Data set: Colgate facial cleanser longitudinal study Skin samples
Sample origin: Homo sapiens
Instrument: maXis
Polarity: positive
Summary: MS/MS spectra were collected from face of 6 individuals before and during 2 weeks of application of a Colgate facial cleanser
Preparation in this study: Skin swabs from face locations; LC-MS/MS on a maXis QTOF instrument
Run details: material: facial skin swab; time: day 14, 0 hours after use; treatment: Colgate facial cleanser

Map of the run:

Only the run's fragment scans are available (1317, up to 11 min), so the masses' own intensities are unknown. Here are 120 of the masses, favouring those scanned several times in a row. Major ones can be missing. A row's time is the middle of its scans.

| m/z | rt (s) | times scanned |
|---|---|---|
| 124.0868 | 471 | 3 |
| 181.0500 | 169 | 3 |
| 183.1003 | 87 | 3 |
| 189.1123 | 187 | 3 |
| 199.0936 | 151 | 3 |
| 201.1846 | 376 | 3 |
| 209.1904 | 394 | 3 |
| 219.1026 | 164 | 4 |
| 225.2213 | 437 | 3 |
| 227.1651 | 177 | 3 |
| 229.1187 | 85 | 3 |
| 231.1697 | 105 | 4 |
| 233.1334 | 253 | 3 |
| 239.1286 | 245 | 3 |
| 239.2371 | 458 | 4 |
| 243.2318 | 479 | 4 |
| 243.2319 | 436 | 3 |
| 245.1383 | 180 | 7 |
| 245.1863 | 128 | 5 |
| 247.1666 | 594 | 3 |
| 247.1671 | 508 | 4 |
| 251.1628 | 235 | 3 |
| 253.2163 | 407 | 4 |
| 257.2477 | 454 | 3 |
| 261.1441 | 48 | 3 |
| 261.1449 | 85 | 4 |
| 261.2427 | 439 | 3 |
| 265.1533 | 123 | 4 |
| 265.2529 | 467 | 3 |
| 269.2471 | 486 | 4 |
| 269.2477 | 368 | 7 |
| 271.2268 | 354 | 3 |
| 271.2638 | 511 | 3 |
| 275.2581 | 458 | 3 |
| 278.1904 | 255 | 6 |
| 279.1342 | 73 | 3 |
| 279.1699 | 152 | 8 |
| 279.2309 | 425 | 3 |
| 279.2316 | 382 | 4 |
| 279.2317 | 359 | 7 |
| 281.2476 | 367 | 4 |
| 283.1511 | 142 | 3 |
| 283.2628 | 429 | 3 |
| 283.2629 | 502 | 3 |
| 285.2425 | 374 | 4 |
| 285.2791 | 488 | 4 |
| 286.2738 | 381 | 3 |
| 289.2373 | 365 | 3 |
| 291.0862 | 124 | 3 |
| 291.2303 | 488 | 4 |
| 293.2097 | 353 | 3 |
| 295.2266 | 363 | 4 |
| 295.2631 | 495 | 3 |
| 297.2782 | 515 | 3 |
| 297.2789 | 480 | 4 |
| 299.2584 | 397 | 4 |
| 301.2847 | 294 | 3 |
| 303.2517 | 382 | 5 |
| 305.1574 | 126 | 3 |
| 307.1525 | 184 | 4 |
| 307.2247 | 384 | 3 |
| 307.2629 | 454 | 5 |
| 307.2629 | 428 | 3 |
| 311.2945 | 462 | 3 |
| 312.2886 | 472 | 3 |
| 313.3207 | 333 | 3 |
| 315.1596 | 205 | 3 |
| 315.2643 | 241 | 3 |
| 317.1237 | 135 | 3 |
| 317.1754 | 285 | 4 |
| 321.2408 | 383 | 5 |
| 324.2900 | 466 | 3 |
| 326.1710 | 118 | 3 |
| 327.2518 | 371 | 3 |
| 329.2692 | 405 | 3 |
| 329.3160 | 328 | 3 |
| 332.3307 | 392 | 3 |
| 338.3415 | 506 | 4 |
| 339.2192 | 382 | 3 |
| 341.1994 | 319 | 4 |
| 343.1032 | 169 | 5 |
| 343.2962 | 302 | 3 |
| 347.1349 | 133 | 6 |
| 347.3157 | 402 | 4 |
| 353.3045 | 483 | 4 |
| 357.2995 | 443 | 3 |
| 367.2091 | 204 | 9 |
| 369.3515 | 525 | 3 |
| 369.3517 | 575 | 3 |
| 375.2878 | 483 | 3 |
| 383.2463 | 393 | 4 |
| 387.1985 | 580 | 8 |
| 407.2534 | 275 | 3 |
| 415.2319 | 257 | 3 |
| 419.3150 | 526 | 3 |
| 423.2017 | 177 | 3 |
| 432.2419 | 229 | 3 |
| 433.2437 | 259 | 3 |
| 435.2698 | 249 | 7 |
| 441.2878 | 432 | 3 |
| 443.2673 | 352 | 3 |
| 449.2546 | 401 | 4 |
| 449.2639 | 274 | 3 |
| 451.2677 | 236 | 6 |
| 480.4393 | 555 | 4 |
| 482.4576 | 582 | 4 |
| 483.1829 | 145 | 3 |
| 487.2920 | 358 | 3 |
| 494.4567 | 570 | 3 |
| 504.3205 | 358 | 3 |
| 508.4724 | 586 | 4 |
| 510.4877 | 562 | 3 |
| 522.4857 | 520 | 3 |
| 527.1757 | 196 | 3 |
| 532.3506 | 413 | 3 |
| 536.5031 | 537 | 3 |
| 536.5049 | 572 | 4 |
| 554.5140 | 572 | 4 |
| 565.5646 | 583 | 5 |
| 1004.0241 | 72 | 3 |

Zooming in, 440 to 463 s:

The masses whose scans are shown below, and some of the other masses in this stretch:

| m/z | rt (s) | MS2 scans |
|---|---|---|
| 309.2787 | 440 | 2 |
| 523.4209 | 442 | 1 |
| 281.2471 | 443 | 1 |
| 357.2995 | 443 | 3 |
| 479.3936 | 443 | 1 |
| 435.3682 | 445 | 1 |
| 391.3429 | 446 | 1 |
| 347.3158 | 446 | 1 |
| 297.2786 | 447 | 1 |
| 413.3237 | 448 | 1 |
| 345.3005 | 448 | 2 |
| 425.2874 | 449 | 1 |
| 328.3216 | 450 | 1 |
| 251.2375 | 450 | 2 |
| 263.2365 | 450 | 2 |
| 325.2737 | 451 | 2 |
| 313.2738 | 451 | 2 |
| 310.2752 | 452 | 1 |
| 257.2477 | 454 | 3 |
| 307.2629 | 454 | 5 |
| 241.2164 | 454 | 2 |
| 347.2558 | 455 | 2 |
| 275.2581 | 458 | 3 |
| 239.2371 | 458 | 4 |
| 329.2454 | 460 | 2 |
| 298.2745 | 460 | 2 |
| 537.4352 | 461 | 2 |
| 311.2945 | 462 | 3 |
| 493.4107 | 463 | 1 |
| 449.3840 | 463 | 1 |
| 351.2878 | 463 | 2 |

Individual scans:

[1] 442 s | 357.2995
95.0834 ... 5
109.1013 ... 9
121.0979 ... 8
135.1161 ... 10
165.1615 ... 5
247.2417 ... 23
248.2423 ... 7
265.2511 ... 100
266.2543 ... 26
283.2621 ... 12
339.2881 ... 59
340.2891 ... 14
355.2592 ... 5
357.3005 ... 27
Likely formula C21H40O4 ([M+H]+, ion C21H41O4+). Estimated probability 0.97. Class: Glycerolipids.
Peaks: 109.1013 C8H13+; 135.1161 C10H15+; 247.2417 C18H31+; 265.2511 C18H33O+; 283.2621 C18H35O2+; 339.2881 C21H39O3+; 357.3005 precursor

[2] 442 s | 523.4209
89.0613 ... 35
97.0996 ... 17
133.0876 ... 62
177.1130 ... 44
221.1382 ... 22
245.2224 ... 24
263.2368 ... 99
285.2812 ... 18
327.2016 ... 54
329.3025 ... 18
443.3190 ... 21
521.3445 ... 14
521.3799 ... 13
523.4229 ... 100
Best ion formula, uncertain: C28H59O8+. This scan alone may not settle the call.

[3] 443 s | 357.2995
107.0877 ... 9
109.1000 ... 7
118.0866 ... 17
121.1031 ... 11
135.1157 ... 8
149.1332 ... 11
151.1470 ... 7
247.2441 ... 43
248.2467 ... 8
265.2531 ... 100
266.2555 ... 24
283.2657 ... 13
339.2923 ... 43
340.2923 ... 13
The ion is C21H41O4+. This scan alone may not settle the call.

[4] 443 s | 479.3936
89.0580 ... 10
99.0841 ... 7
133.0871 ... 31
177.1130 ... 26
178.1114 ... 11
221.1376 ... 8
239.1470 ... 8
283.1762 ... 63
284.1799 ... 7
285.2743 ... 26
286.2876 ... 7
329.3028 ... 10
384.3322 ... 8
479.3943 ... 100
Likely formula C26H54O7 ([M+H]+, ion C26H55O7+). This scan alone may not settle the call. Estimated probability 0.72.
Peaks: 239.1470 C10H23O6+; 283.1762 C12H27O7+; 329.3028 C20H41O3+; 479.3943 precursor
Possible structures for C26H54O7 [M+H]+ (probability): 3,6,9,12,15,18-Hexaoxadotriacontan-1-ol, CCCCCCCCCCCCCCOCCOCCOCCOCCOCCOCCO: 0.31; CCCCCCCCCCOCCOCCOCCOCCOCCOCCCCCCO: 0.05; CCCCCCCCOCCOCCOCCOCCOCCOCCOCCCCCC: 0.04; CCCCCCCOCCOCCOCCOCCOCCOCCOCCCCCCC: 0.03; none of these: 0.57

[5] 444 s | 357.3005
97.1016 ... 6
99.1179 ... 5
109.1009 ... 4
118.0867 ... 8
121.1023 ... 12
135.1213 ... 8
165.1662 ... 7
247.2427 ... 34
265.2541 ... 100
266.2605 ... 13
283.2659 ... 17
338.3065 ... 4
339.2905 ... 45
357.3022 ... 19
Likely formula C21H40O4 ([M+H]+, ion C21H41O4+). Estimated probability 0.93.
Peaks: 97.1016 C7H13+; 99.1179 C7H15+; 109.1009 C8H13+; 247.2427 C18H31+; 265.2541 C18H33O+; 339.2905 C21H39O3+; 357.3022 precursor

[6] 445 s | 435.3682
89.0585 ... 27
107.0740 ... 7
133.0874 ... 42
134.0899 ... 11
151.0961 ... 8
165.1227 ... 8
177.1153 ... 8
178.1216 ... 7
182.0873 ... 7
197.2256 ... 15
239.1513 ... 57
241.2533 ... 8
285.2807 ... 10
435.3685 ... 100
Likely formula C24H50O6 ([M+H]+, ion C24H51O6+).

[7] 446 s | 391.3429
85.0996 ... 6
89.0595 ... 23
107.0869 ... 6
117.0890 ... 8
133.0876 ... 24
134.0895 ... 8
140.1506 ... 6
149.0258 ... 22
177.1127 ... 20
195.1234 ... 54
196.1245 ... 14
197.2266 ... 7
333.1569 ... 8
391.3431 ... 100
Best ion formula, uncertain: C22H47O5+. Estimated probability 0.67.
Peaks: 195.1234 C8H19O5+; 197.2266 C14H29+; 391.3431 precursor

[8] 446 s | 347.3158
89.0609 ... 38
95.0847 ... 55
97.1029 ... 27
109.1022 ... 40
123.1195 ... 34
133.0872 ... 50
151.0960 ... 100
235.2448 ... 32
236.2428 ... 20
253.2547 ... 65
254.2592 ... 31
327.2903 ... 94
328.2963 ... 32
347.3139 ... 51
Best ion formula, uncertain: C20H43O4+. This scan alone may not settle the call.

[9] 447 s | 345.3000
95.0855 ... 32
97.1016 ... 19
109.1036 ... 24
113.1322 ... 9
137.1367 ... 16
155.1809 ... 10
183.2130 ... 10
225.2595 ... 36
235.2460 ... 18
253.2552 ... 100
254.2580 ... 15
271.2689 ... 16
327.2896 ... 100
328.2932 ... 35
The ion is C20H41O4+. This scan alone may not settle the call.

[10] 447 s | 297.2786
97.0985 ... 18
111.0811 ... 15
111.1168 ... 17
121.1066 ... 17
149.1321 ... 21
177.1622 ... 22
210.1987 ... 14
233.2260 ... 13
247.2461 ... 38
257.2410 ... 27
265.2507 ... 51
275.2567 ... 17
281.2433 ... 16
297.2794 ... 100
Likely the lipid FA 18:1 methyl ester (C19H36O2, [M+H]+).

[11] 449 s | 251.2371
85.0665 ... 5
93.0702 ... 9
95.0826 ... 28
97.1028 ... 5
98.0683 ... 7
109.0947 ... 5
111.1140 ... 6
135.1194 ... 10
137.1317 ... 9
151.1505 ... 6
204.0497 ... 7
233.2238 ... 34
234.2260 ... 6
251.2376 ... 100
The ion is C17H31O+.

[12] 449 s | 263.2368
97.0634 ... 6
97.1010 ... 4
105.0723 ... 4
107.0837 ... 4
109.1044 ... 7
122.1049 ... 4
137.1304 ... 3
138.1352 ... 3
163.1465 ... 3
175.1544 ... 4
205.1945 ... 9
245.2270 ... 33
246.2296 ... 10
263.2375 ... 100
The ion is C18H31O+. Estimated probability 0.99.
Peaks: 97.0634 C6H9O+; 97.1010 C7H13+; 205.1945 C15H25+; 245.2270 C18H29+; 263.2375 precursor

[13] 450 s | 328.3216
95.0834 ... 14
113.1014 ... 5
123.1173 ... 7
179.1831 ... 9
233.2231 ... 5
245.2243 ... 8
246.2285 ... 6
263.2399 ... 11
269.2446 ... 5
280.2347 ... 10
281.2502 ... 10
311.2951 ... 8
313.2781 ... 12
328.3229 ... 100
Best ion formula, uncertain: C20H42NO2+.

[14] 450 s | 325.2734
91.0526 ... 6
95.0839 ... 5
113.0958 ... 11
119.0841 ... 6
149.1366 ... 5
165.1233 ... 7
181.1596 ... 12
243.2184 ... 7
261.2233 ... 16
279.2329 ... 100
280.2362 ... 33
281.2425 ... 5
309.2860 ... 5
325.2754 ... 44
Likely formula C20H36O3 ([M+H]+, ion C20H37O3+). This scan alone may not settle the call. Estimated probability 0.76.
Peaks: 113.0958 C7H13O+; 119.0841 C9H11+; 181.1596 C12H21O+; 279.2329 C18H31O2+; 325.2754 precursor

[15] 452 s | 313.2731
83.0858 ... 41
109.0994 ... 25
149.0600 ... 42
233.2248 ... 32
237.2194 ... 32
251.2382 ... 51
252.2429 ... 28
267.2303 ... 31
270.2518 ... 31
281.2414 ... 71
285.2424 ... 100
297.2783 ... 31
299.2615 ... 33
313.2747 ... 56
Best ion formula, uncertain: C19H37O3+.

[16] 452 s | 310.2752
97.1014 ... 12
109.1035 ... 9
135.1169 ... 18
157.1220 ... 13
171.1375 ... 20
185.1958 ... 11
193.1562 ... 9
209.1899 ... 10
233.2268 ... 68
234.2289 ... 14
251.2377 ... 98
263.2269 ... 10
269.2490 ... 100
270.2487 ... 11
Best ion formula, uncertain: C19H36NO2+. Estimated probability 0.57.
Peaks: 97.1014 C7H13+; 135.1169 C10H15+; 157.1220 C9H17O2+; 171.1375 C10H19O2+; 209.1899 C14H25O+; 233.2268 C17H29+; 251.2377 C17H31O+; 269.2490 C17H33O2+

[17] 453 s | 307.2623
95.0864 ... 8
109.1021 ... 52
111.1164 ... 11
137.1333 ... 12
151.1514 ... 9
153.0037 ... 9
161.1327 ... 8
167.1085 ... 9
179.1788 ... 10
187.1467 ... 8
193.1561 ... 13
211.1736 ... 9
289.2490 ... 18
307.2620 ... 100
The ion is C20H35O2+.

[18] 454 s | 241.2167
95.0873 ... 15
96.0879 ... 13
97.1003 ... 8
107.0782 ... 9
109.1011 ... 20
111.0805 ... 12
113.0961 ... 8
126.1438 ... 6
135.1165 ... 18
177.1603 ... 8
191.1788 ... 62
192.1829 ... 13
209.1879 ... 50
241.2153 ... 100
Best ion formula, uncertain: C15H29O2+. This scan alone may not settle the call.

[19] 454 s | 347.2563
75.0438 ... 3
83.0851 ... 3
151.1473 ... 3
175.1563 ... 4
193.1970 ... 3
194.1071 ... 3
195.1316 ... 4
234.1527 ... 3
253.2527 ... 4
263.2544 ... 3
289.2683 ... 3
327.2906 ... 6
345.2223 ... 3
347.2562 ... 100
Comes out with scan 14, and together they fit one molecule, C20H36O3, as [M+H]+ there and [M+Na]+ here. The ion is then C20H36NaO3+.

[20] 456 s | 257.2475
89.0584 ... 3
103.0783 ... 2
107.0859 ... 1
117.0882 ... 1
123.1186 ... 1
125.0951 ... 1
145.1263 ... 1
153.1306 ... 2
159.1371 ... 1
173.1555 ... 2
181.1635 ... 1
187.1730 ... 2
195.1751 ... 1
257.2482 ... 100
Likely formula C16H32O2 ([M+H]+, ion C16H33O2+).

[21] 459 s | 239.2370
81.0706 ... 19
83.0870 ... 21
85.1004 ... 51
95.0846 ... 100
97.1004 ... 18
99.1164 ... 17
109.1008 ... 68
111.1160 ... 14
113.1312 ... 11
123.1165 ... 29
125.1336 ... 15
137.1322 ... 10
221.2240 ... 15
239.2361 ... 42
The ion is C16H31O+. Estimated probability 1.00.
Peaks: 81.0706 C6H9+; 85.1004 C6H13+; 95.0846 C7H11+; 97.1004 C7H13+; 99.1164 C7H15+; 109.1008 C8H13+; 111.1160 C8H15+; 113.1312 C8H17+; 123.1165 C9H15+; 125.1336 C9H17+; 137.1322 C10H17+; 239.2361 precursor

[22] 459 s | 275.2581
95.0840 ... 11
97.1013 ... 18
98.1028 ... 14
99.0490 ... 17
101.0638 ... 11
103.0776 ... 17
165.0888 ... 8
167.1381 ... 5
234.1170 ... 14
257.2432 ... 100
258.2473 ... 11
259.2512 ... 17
Best ion formula, uncertain: C16H35O3+. This scan alone may not settle the call. Much of the strong signal is not assigned to this ion.

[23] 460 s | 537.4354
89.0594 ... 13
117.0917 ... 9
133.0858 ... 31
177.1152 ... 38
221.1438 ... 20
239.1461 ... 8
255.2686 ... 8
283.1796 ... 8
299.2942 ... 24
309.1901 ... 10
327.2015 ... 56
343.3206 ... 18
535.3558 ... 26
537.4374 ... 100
Likely formula C29H60O8 ([M+H]+, ion C29H61O8+). Estimated probability 0.94.
Peaks: 117.0917 C6H13O2+; 255.2686 C17H35O+; 299.2942 C19H39O2+; 309.1901 C14H29O7+; 327.2015 C14H31O8+; 343.3206 C21H43O3+; 537.4374 precursor
Possible structures for C29H60O8 [M+H]+ (probability): CCCCCCCCCCCCCCCOCCOCCOCCOCCOCCOCCOCCO: 0.29; none of these: 0.71

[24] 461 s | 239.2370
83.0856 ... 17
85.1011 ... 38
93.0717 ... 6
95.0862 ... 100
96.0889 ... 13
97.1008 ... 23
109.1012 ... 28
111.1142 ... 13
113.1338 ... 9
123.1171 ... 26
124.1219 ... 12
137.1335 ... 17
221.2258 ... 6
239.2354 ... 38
The ion is C16H31O+. Estimated probability 1.00. Class: Fatty Acyls.
Peaks: 83.0856 C6H11+; 85.1011 C6H13+; 95.0862 C7H11+; 97.1008 C7H13+; 109.1012 C8H13+; 123.1171 C9H15+; 137.1335 C10H17+; 221.2258 C16H29+; 239.2354 precursor

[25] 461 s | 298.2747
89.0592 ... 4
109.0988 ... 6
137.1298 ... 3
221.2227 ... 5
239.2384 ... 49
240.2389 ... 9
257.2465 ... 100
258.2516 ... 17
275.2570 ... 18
The ion is C18H36NO2+. Estimated probability 0.95.
Peaks: 239.2384 C16H31O+; 257.2465 C16H33O2+

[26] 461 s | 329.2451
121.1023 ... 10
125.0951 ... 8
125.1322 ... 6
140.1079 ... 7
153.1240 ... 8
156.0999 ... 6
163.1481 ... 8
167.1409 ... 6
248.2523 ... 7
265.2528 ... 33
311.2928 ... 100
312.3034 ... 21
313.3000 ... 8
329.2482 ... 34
Best ion formula, uncertain: C20H34NaO2+. Another ion of the same compound would help confirm this. Much of the strong signal is not assigned to this ion.

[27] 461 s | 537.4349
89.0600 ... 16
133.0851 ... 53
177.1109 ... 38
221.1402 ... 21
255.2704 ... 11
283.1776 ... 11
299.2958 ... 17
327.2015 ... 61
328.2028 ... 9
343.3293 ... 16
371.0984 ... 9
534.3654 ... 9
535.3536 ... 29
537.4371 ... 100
Best ion formula, uncertain: C29H61O8+. This scan alone may not settle the call. Estimated probability 0.78.
Peaks: 299.2958 C19H39O2+; 327.2015 C14H31O8+; 537.4371 precursor
Possible structures for C29H60O8 [M+H]+ (probability): CCCCCCCCCCCCCCCOCCOCCOCCOCCOCCOCCOCCO: 0.10; CCCCCCCCC(CCCCCC)OCCOCCOCCOCCOCCOCCOCCO: 0.04; CC(C)(C)OCCCCCCCCCCCCCOCCOCCOCCOCCOCCOCCO: 0.03; none of these: 0.83

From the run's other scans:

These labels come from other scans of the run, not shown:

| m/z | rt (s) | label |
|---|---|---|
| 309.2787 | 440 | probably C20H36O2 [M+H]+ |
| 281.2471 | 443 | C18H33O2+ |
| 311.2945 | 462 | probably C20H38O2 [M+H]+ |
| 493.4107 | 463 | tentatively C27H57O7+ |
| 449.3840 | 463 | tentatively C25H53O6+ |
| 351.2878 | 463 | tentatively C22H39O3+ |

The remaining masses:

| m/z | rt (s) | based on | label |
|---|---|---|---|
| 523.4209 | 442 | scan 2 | tentatively C28H59O8+, in a PEG-type series, so probably a contaminant |
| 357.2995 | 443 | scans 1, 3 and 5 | probably C21H40O4 [M+H]+ |
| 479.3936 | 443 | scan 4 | probably C26H54O7 [M+H]+, in a PEG-type series, so probably a contaminant |
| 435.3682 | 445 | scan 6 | probably C24H50O6 [M+H]+, in a PEG-type series, so probably a contaminant |
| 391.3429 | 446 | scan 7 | tentatively C22H47O5+, in a PEG-type series, so probably a contaminant |
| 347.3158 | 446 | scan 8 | tentatively C20H43O4+, in a PEG-type series, so probably a contaminant |
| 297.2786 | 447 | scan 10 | likely FA 18:1 methyl ester, C19H36O2 [M+H]+ |
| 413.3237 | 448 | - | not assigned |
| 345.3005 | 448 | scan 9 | probably C20H41O4+ |
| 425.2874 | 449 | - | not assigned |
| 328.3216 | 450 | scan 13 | tentatively C20H42NO2+ |
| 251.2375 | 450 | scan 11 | probably C17H31O+ |
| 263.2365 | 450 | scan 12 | C18H31O+ |
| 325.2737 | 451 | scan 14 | probably C20H36O3 [M+H]+ |
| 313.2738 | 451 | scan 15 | tentatively C19H37O3+ |
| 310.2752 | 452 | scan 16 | tentatively C19H36NO2+ |
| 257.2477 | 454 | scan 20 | probably C16H32O2 [M+H]+ |
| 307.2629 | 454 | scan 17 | probably C20H35O2+ |
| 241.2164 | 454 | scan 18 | tentatively C15H29O2+ |
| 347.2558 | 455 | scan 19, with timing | probably [M+Na]+ of the molecule that gives 325.2737 (C20H36O3) |
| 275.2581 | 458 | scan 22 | tentatively C16H35O3+ (the spectrum may be mixed) |
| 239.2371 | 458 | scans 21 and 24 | C16H31O+ |
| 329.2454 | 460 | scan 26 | tentatively C20H34NaO2+ (the spectrum may be mixed) |
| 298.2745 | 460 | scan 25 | C18H36NO2+ |
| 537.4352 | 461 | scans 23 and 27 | probably C29H60O8 [M+H]+ |

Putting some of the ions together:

- At 451 s, 2 masses probably come from one molecule, C20H36O3: 325.2737 [M+H]+ and 347.2558 [M+Na]+.